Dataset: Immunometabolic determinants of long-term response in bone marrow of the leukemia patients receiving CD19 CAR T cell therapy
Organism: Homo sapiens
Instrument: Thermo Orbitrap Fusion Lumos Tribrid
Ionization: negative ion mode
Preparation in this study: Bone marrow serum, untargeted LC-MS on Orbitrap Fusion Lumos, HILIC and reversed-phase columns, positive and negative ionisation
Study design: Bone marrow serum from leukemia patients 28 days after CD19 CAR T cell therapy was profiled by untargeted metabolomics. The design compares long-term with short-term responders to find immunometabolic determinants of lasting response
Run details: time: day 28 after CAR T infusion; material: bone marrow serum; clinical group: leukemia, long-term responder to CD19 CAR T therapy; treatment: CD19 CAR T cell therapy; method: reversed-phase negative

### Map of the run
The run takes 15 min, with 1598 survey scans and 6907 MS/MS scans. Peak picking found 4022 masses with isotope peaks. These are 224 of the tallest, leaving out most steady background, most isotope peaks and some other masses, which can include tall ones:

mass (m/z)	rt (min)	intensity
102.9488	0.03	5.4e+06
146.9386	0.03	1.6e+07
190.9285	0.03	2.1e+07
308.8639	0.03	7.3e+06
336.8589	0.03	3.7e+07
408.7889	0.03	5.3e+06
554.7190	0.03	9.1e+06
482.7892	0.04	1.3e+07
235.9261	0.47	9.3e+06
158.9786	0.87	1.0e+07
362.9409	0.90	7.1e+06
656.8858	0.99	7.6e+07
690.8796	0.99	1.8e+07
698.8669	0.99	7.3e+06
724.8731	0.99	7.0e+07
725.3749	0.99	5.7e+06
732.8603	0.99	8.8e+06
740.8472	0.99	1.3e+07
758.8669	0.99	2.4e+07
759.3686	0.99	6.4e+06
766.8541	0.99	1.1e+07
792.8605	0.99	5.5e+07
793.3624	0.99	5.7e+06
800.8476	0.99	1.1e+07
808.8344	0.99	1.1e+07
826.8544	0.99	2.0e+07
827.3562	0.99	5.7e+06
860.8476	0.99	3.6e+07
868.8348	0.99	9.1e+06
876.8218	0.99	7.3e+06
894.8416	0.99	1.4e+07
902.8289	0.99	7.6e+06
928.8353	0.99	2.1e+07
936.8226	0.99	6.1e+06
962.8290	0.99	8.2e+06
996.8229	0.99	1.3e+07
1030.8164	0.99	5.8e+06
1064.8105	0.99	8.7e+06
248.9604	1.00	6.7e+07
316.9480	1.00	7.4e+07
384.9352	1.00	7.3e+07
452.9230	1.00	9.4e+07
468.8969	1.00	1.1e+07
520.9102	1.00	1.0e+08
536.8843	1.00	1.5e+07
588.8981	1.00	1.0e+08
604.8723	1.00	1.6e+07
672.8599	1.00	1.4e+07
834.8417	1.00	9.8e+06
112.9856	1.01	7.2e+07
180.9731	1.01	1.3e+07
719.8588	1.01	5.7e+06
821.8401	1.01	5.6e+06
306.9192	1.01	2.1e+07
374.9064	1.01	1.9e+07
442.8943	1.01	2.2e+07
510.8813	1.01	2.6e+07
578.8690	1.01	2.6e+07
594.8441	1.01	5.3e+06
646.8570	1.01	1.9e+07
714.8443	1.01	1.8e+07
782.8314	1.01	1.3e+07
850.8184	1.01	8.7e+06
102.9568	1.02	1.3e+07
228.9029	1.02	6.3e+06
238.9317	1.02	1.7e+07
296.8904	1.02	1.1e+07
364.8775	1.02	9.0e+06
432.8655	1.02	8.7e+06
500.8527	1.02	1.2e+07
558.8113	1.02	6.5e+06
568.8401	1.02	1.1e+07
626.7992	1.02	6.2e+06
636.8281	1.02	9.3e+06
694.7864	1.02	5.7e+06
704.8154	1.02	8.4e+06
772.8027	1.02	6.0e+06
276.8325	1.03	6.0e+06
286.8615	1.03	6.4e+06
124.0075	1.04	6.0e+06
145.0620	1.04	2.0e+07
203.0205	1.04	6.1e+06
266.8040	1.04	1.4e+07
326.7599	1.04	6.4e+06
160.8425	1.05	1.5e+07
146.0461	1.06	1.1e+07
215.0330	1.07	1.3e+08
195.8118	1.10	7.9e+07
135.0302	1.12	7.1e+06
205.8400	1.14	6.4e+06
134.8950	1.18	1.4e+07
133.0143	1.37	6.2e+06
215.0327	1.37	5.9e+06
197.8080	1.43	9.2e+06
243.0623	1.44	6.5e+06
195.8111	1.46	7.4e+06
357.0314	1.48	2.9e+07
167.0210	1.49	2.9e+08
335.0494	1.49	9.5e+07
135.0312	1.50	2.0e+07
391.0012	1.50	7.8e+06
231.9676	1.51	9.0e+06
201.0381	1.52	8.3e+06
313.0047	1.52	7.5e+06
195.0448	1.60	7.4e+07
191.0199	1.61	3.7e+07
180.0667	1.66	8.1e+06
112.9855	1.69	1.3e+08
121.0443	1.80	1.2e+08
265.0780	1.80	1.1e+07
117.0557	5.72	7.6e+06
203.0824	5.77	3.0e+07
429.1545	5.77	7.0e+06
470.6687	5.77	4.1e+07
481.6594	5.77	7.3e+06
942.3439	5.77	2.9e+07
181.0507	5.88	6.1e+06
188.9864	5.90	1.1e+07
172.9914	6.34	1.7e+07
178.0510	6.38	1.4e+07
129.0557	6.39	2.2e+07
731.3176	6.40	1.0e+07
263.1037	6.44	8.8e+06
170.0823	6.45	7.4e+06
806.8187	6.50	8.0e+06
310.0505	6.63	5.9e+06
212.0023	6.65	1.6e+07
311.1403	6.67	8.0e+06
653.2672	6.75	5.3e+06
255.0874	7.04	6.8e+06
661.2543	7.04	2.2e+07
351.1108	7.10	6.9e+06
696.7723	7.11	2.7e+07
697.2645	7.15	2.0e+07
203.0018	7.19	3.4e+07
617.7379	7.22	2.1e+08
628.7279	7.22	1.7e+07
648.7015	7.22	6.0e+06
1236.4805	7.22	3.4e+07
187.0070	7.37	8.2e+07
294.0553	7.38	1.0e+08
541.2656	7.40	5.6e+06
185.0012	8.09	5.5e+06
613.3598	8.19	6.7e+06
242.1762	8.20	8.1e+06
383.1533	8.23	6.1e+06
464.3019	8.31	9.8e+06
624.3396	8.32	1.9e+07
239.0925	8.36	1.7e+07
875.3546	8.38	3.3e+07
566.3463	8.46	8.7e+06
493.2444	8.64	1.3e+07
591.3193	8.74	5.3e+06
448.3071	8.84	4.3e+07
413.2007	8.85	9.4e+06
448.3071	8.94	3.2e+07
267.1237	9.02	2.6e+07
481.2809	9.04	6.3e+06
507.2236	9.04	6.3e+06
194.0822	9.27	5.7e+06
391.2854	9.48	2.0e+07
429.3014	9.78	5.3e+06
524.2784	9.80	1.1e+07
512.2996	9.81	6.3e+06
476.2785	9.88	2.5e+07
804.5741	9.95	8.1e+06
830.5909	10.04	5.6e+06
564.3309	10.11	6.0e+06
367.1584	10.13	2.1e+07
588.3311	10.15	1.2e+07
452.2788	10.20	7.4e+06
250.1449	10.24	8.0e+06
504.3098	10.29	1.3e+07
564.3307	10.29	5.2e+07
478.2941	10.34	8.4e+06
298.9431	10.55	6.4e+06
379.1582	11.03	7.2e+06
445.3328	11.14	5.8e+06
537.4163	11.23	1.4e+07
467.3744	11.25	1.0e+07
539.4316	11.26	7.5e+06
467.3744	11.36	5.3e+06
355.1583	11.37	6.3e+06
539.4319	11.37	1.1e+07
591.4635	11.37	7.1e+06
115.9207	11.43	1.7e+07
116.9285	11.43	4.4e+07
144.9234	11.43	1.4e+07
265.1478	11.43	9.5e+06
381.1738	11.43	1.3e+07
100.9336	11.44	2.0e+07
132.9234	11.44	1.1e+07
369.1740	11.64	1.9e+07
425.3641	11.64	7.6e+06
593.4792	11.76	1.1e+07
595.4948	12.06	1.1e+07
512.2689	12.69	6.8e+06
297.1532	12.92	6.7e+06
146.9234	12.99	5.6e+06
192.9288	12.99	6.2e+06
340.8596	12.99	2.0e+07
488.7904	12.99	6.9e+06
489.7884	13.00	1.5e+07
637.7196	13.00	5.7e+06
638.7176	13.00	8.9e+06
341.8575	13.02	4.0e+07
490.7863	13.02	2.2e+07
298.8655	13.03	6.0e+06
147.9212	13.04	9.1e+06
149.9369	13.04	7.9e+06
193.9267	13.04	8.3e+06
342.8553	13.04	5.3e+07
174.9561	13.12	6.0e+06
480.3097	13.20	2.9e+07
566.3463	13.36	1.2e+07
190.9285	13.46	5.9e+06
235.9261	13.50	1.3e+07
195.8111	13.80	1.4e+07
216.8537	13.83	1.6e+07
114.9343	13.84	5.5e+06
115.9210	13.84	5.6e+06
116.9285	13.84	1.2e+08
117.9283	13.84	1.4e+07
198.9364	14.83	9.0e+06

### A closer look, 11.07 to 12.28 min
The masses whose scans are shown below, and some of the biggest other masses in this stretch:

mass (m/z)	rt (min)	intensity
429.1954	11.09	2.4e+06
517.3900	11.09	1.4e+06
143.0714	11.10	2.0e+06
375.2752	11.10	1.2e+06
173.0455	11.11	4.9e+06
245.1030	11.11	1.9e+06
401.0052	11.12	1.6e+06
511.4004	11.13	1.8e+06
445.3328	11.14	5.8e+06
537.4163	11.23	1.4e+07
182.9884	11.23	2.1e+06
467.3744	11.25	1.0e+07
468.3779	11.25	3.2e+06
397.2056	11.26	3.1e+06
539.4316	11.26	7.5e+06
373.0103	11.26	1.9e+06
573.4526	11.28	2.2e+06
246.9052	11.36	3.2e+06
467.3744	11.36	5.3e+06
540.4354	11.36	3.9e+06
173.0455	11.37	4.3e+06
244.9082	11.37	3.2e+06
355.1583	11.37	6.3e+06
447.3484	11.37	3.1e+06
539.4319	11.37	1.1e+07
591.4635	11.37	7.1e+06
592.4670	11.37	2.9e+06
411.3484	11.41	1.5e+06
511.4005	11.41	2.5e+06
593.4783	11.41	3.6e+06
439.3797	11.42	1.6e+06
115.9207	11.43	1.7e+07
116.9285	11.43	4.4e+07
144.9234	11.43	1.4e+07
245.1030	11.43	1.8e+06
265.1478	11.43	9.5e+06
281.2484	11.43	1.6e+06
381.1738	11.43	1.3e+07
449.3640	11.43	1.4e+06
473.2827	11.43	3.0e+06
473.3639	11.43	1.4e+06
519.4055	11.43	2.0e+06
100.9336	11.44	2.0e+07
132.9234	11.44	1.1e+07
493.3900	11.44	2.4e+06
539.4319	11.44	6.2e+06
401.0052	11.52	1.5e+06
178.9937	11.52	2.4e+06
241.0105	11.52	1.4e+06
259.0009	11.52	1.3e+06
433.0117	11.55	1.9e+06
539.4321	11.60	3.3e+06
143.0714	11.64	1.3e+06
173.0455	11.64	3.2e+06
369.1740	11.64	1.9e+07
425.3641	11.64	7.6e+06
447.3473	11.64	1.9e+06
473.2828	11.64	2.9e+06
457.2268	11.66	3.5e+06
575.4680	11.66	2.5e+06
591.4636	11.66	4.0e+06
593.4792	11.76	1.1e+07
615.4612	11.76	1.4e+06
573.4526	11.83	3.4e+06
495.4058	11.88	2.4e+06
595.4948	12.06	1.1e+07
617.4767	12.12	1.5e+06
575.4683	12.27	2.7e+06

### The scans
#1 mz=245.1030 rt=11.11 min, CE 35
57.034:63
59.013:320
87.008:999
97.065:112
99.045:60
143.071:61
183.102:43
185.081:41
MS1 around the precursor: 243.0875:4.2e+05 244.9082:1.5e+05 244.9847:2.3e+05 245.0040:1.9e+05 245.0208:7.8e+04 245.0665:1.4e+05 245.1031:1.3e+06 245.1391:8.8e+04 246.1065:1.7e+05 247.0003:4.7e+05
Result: Ion formula C11H17O6-; adduct and structure open.
Peak formulas, by exact mass: 57.034: C3H5O-; 59.013: C2H3O2-; 87.008: C3H3O3-; 97.065: C6H9O-; 99.045: C5H7O2-; 143.071: C7H11O3-; 183.102: C10H15O3- loss of CH2O3; 185.081: C9H13O4- loss of C2H4O2

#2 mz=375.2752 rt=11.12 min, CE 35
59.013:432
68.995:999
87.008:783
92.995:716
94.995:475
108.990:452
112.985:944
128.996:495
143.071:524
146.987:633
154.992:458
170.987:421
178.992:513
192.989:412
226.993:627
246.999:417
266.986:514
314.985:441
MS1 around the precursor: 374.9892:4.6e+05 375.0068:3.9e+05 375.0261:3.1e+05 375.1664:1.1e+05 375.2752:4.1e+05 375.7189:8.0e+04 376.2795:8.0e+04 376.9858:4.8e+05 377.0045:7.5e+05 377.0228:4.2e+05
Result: Likely formula C19H38O4 ([M+HCOO]-, ion C20H39O6-). Much of the strong signal is not assigned to this ion. The spectrum may be mixed.

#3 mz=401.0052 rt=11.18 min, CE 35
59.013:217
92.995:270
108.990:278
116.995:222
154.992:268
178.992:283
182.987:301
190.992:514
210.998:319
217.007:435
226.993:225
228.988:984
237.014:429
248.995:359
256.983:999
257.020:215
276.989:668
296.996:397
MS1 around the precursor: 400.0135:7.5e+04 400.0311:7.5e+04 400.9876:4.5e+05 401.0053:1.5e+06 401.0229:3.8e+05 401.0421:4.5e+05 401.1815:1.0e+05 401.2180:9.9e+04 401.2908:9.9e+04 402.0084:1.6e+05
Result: Formula: undetermined. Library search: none. The spectrum may be mixed.

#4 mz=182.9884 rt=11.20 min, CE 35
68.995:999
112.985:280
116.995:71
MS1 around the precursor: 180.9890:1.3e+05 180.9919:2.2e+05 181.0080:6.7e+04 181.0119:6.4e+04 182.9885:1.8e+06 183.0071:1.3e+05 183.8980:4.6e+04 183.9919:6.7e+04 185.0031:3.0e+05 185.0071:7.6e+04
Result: Ion formula C3HF6O2-; adduct and structure open. Likely class: Organooxygen compounds.
Peak formulas, by exact mass: 68.995: CF3-; 112.985: C2F3O2- loss of CHF3

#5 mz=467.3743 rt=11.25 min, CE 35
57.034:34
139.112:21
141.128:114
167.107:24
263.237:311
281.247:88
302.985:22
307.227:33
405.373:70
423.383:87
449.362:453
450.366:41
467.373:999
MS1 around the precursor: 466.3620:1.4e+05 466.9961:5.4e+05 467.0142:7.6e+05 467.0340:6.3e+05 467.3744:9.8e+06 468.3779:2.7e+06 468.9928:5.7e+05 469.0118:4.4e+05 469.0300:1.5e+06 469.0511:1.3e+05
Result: Likely formula C28H52O5 ([M-H]-, ion C28H51O5-).
Peak formulas, by exact mass: 57.034: C3H5O-; 139.112: C9H15O-; 141.128: C9H17O-; 167.107: C10H15O2-; 263.237: C18H31O-; 281.247: C18H33O2-; 307.227: C19H31O3-; 405.373: C27H49O2- loss of CH2O3; 423.383: C27H51O3- loss of CO2; 449.362: C28H49O4- loss of H2O; 467.373: C28H51O5- precursor

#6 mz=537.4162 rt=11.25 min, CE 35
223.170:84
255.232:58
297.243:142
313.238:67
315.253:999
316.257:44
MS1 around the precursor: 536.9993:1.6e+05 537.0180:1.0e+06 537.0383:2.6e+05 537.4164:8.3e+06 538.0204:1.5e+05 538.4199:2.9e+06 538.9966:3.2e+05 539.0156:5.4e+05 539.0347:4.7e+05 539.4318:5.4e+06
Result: Tentative composition C32H57O6-.
Peak formulas, by exact mass: 223.170: C14H23O2-; 255.232: C16H31O2-; 297.243: C18H33O3-; 315.253: C18H35O4-

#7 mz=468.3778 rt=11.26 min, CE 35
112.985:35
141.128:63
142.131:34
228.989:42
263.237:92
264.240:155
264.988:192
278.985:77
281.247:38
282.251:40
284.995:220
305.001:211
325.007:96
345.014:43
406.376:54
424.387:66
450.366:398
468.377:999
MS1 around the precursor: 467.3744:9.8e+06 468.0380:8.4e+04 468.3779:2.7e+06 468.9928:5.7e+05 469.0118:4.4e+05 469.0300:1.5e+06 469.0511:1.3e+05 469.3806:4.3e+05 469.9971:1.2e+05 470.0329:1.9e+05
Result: Ion formula C28H51O5-; adduct and structure open. The selected precursor is its M+1 isotope peak.

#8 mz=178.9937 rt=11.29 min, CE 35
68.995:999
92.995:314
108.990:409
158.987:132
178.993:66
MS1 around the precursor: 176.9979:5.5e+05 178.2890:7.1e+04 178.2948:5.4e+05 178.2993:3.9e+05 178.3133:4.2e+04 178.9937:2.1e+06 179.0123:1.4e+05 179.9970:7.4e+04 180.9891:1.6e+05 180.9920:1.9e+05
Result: Ion formula C4HF6O-; adduct and structure open.
Peak formulas, by exact mass: 68.995: CF3-; 92.995: C3F3- loss of CHF3O; 108.990: C3F3O- loss of CHF3; 158.987: C4F5O- loss of HF; 178.993: C4HF6O- precursor

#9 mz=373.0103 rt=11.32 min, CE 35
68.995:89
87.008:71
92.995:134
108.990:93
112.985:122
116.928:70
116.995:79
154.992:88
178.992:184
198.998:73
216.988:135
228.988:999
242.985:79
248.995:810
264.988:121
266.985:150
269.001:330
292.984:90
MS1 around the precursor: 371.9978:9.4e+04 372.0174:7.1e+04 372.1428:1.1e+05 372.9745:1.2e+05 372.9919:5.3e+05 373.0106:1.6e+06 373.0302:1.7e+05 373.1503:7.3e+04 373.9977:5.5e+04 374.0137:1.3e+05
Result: Formula: undetermined. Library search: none.

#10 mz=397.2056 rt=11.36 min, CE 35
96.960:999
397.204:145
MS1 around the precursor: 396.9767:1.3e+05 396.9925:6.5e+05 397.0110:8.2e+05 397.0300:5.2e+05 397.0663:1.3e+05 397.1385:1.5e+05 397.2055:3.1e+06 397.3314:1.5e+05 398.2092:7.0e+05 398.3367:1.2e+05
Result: Likely formula C21H34O5S ([M-H]-, ion C21H33O5S-). Likely class: Steroids and steroid derivatives.
Peak formulas, by exact mass: 96.960: HO4S-; 397.204: C21H33O5S- precursor
Ranked candidates for C21H34O5S [M-H]-: HPOS, CC(=O)C1CCC2C3CCC4CC(OS(=O)(=O)O)CCC4(C)C3CCC12C, p=0.35; pregnenediol sulfate, CC12CCC3C(CCC4CCCCC43C)C1CCC2C=C(O)OS(=O)(=O)O, p=0.15; CC1OCC23CCC4C(CCC5CC(OS(=O)(=O)O)CCC54C)C2CCC13, p=0.04; CCC1CCC2C3CCC4CC(OS(=O)(=O)O)CC(=O)C4(C)C3CCC12C, p=0.04; not listed, p=0.42

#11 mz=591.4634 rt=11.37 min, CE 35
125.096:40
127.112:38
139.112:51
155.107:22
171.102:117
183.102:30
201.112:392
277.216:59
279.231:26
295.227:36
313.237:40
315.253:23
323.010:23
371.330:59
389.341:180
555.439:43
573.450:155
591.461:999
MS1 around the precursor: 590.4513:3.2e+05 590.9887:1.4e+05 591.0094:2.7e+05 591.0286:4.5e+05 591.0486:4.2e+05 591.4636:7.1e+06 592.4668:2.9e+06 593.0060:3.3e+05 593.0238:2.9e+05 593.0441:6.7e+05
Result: Ion formula C36H63O6-; adduct and structure open. Likely class: Fatty Acyls.
Peak formulas, by exact mass: 125.096: C8H13O-; 127.112: C8H15O-; 139.112: C9H15O-; 155.107: C9H15O2-; 171.102: C9H15O3-; 183.102: C10H15O3-; 201.112: C10H17O4-; 277.216: C18H29O2-; 279.231: C18H31O2-; 295.227: C18H31O3-; 313.237: C18H33O4-; 315.253: C18H35O4-; 371.330: C26H43O-; 389.341: C26H45O2-; 555.439: C36H59O4- loss of 2 H2O; 573.450: C36H61O5- loss of H2O; 591.461: C36H63O6- precursor

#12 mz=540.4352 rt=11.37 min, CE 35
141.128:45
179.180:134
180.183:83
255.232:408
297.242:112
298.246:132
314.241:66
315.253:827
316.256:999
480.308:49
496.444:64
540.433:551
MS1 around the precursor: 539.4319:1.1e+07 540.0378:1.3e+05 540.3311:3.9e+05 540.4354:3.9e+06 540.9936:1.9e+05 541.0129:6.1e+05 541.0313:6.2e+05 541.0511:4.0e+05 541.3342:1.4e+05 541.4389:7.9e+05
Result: Likely formula C32H60O6 ([M-H]-, ion C32H59O6-). The selected precursor is its M+1 isotope peak.

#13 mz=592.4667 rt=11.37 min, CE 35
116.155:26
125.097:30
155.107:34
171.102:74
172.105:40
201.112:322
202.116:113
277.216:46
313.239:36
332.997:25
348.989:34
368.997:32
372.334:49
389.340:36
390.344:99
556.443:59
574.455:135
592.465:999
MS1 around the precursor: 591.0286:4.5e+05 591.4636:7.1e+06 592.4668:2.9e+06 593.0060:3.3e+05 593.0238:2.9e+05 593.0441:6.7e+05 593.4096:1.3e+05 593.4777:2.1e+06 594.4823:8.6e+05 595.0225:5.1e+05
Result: Ion formula C36H63O6-; adduct and structure open. Likely class: Fatty Acyls. The selected precursor is its M+1 isotope peak.

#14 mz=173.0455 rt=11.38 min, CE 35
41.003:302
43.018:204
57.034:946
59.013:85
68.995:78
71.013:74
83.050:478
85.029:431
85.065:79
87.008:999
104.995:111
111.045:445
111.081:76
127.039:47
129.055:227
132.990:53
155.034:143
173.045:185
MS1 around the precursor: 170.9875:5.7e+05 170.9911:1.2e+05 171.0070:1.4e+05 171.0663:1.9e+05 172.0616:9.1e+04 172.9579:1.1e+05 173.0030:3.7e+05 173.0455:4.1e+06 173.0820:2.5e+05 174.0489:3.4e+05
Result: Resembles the [M-H]- spectrum of Citramalic acid (CC(O)(CC(=O)O)C(=O)O, m/z 147.0299); the precursor differs by +C2H2. So [M-H]- of C7H10O5. Treat the relationship as a lead only.
Peak formulas, by exact mass: 41.003: C2HO-; 43.018: C2H3O-; 57.034: C3H5O-; 59.013: C2H3O2-; 71.013: C3H3O2-; 83.050: C5H7O- loss of C2H2O4; 85.029: C4H5O2- loss of C3H4O3; 87.008: C3H3O3- loss of C4H6O2; 111.045: C6H7O2- loss of CH2O3; 129.055: C6H9O3- loss of CO2; 155.034: C7H7O4- loss of H2O; 173.045: C7H9O5- precursor

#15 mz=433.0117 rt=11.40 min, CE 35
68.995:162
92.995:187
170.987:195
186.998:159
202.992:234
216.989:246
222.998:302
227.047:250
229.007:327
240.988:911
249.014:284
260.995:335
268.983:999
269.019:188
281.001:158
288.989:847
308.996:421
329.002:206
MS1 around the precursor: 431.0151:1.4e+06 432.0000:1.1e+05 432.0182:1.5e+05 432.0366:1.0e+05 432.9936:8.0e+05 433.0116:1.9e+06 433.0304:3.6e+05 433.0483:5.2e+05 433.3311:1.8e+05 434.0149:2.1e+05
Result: Likely metal adduct ion.

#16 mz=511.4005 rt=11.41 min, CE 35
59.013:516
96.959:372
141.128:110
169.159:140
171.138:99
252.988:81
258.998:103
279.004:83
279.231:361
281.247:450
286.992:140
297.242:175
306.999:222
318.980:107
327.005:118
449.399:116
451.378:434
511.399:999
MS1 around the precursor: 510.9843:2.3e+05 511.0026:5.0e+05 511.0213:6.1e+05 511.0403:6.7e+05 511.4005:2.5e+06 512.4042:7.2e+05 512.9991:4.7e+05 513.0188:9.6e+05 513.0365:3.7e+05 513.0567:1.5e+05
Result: Ion formula C30H55O6-; adduct and structure open.
Peak formulas, by exact mass: 59.013: C2H3O2-; 141.128: C9H17O-; 169.159: C11H21O-; 171.138: C10H19O2-; 279.231: C18H31O2-; 281.247: C18H33O2-; 297.242: C18H33O3-; 449.399: C29H53O3- loss of CH2O3; 451.378: C28H51O4- loss of C2H4O2; 511.399: C30H55O6- precursor

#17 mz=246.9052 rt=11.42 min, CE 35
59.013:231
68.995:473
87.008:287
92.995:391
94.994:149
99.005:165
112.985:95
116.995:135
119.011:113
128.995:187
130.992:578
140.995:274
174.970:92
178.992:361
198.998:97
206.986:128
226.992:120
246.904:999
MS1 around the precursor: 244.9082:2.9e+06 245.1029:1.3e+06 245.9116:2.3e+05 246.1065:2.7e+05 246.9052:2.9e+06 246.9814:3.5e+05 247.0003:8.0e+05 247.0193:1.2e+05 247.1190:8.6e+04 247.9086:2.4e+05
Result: Formula: undetermined. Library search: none.

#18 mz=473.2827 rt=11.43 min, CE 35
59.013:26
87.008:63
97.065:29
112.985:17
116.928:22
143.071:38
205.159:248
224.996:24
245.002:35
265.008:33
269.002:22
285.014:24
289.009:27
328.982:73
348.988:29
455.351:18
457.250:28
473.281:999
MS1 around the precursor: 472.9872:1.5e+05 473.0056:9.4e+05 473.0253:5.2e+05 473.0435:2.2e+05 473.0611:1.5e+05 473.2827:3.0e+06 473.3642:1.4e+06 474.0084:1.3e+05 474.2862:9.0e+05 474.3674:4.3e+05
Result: Formula: undetermined. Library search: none. The spectrum may be mixed.

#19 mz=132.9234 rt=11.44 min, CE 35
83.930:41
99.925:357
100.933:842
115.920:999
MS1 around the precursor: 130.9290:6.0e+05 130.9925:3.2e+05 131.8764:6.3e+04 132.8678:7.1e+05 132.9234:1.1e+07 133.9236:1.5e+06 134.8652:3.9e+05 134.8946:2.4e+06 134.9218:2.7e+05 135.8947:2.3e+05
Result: Likely inorganic or metal-containing ion.

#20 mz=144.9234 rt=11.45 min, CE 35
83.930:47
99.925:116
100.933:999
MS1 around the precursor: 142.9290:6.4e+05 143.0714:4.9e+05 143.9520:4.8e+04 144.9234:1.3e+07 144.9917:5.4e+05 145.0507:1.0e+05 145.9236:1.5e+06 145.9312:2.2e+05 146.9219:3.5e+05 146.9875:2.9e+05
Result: Likely inorganic or metal-containing ion.

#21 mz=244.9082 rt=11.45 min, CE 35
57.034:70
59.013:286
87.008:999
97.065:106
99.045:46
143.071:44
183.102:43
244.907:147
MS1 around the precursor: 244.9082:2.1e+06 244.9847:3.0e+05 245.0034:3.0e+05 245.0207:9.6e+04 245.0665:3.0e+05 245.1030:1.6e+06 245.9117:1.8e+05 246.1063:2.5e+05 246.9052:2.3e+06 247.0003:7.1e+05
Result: Formula: undetermined. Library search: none. The spectrum may be mixed.

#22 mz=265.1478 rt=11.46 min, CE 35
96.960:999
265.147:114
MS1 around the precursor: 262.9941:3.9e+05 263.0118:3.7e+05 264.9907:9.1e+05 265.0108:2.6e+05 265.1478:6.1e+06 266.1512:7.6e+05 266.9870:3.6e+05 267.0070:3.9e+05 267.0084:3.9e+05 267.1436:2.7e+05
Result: [M-H]- of C12H26O4S: Dodecyl sulfate, CCCCCCCCCCCCOS(=O)(=O)O, or an isomer much like it. Likely class: Organic sulfuric acids and derivatives.
Peak formulas, by exact mass: 96.960: HO4S-; 265.147: C12H25O4S- precursor

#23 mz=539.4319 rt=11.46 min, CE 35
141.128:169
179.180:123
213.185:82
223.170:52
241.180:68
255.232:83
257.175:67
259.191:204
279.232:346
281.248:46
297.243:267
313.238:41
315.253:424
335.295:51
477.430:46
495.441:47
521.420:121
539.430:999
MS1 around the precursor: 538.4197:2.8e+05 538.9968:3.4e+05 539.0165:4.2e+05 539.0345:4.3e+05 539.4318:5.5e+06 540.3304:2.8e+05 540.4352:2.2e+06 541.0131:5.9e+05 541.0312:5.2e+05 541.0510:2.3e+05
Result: Likely formula C32H60O6 ([M-H]-, ion C32H59O6-).
Peak formulas, by exact mass: 141.128: C9H17O-; 179.180: C13H23-; 213.185: C13H25O2-; 223.170: C14H23O2-; 241.180: C14H25O3-; 255.232: C16H31O2-; 257.175: C14H25O4-; 259.191: C14H27O4-; 279.232: C18H31O2-; 281.248: C18H33O2-; 521.420: C32H57O5- loss of H2O; 539.430: C32H59O6- precursor

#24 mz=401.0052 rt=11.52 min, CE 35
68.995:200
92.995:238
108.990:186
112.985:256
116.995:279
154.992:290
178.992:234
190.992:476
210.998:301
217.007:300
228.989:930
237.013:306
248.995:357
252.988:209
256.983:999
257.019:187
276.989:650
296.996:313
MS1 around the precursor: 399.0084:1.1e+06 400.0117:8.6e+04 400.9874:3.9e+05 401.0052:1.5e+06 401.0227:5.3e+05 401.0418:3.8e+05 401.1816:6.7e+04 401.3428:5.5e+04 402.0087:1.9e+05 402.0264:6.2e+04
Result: Formula: undetermined. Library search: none.

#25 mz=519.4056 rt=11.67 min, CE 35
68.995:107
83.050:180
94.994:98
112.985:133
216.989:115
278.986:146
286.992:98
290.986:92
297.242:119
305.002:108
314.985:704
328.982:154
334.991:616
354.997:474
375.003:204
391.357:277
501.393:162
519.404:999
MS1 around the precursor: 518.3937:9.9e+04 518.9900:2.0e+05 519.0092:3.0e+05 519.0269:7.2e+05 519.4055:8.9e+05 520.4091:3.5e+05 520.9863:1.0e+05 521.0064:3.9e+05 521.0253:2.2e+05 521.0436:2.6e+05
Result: Tentative composition C32H55O5-. Much of the strong signal is not assigned to this ion. The spectrum may be mixed.

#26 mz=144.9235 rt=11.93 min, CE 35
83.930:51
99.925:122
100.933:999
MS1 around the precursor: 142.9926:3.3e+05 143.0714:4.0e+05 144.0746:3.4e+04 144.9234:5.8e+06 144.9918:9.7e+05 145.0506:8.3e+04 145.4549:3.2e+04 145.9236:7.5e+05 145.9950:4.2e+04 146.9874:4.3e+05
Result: Likely inorganic or metal-containing ion.

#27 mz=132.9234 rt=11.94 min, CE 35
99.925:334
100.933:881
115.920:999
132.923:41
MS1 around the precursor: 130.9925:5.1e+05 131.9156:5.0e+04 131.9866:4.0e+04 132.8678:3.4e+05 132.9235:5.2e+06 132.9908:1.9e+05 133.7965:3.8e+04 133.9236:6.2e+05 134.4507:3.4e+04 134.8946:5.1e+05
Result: Likely inorganic or metal-containing ion.

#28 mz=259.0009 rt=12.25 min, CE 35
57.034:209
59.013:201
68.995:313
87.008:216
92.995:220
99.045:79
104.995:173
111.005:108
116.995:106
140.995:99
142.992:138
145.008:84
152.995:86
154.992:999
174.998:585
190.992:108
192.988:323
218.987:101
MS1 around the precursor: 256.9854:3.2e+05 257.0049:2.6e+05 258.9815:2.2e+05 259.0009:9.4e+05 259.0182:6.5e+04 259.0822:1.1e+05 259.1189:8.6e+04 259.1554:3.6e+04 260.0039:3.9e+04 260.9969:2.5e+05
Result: Formula: undetermined. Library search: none.

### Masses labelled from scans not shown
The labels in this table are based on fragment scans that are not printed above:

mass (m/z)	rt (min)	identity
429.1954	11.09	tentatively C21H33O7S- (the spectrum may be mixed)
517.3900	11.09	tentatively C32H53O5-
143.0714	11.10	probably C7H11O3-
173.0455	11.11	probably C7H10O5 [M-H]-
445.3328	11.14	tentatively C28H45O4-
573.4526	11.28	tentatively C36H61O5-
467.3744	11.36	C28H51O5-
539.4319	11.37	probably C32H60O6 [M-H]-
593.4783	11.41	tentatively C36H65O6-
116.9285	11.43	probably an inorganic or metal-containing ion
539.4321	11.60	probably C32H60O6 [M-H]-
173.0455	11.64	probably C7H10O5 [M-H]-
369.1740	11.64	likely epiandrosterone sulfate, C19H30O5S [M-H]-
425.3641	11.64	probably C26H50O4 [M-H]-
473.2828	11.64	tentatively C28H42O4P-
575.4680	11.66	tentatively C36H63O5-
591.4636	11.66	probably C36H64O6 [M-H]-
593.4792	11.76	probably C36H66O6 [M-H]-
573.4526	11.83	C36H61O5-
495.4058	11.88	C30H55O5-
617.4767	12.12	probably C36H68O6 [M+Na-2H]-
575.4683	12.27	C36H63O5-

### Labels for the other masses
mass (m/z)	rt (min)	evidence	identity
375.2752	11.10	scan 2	probably C19H38O4 [M+HCOO]- (the spectrum may be mixed)
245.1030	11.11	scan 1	C11H17O6-
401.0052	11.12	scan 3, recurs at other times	unlabelled (perhaps background, or a peak's tail)
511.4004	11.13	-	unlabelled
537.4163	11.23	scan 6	tentatively C32H57O6-
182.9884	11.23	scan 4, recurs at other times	C3HF6O2- (perhaps background, or a peak's tail)
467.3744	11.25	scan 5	probably C28H52O5 [M-H]-
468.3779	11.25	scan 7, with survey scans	probably an isotope peak of 467.3744
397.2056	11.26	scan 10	probably C21H34O5S [M-H]-
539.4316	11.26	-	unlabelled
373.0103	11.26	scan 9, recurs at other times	unlabelled (perhaps background, or a peak's tail)
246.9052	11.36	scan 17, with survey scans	probably an isotope peak of 244.9082
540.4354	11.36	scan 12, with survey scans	probably an isotope peak of 539.4319
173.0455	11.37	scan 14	probably C7H10O5 [M-H]-
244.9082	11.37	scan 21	unlabelled
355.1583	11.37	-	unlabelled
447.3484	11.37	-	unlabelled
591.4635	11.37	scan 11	C36H63O6-
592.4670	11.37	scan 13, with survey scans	probably an isotope peak of 591.4635
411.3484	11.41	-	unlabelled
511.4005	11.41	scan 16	C30H55O6-
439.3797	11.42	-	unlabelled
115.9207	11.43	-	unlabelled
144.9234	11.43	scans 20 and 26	probably an inorganic or metal-containing ion
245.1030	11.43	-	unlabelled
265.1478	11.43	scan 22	Dodecyl sulfate or an isomer, C12H26O4S [M-H]-, usually a lab contaminant
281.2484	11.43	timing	probably an in-source fragment of the molecule that gives 539.4319 (C32H60O6)
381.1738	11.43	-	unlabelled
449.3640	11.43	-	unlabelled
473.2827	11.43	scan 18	unlabelled
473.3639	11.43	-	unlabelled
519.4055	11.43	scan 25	tentatively C32H55O5- (the spectrum may be mixed)
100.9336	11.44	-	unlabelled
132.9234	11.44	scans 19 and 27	probably an inorganic or metal-containing ion
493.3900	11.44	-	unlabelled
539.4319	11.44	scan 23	probably C32H60O6 [M-H]-
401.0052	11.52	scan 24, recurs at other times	unlabelled (perhaps background, or a peak's tail)
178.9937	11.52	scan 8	C4HF6O-
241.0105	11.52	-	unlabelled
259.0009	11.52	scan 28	unlabelled
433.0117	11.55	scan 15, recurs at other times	probably a metal adduct ion (perhaps background, or a peak's tail)
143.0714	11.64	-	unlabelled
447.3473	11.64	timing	probably [M+Na-2H]- of the molecule that gives 425.3641 (C26H50O4)
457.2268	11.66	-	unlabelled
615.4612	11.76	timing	probably [M+Na-2H]- of the molecule that gives 593.4792 (C36H66O6)
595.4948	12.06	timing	probably [M-H]- of the molecule that gives 617.4767 (C36H68O6)

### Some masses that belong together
- At 11.44 min, 2 masses probably come from one molecule, C32H60O6: 539.4319 [M-H]- and 281.2484 fragment.
- At 11.64 min, 2 masses probably come from one molecule, C26H50O4: 425.3641 [M-H]- and 447.3473 [M+Na-2H]-.
- At 11.76 min, 2 masses probably come from one molecule, C36H66O6: 593.4792 [M-H]- and 615.4612 [M+Na-2H]-.
- At 12.12 min, 2 masses probably come from one molecule, C36H68O6: 617.4767 [M+Na-2H]- and 595.4948 [M-H]-.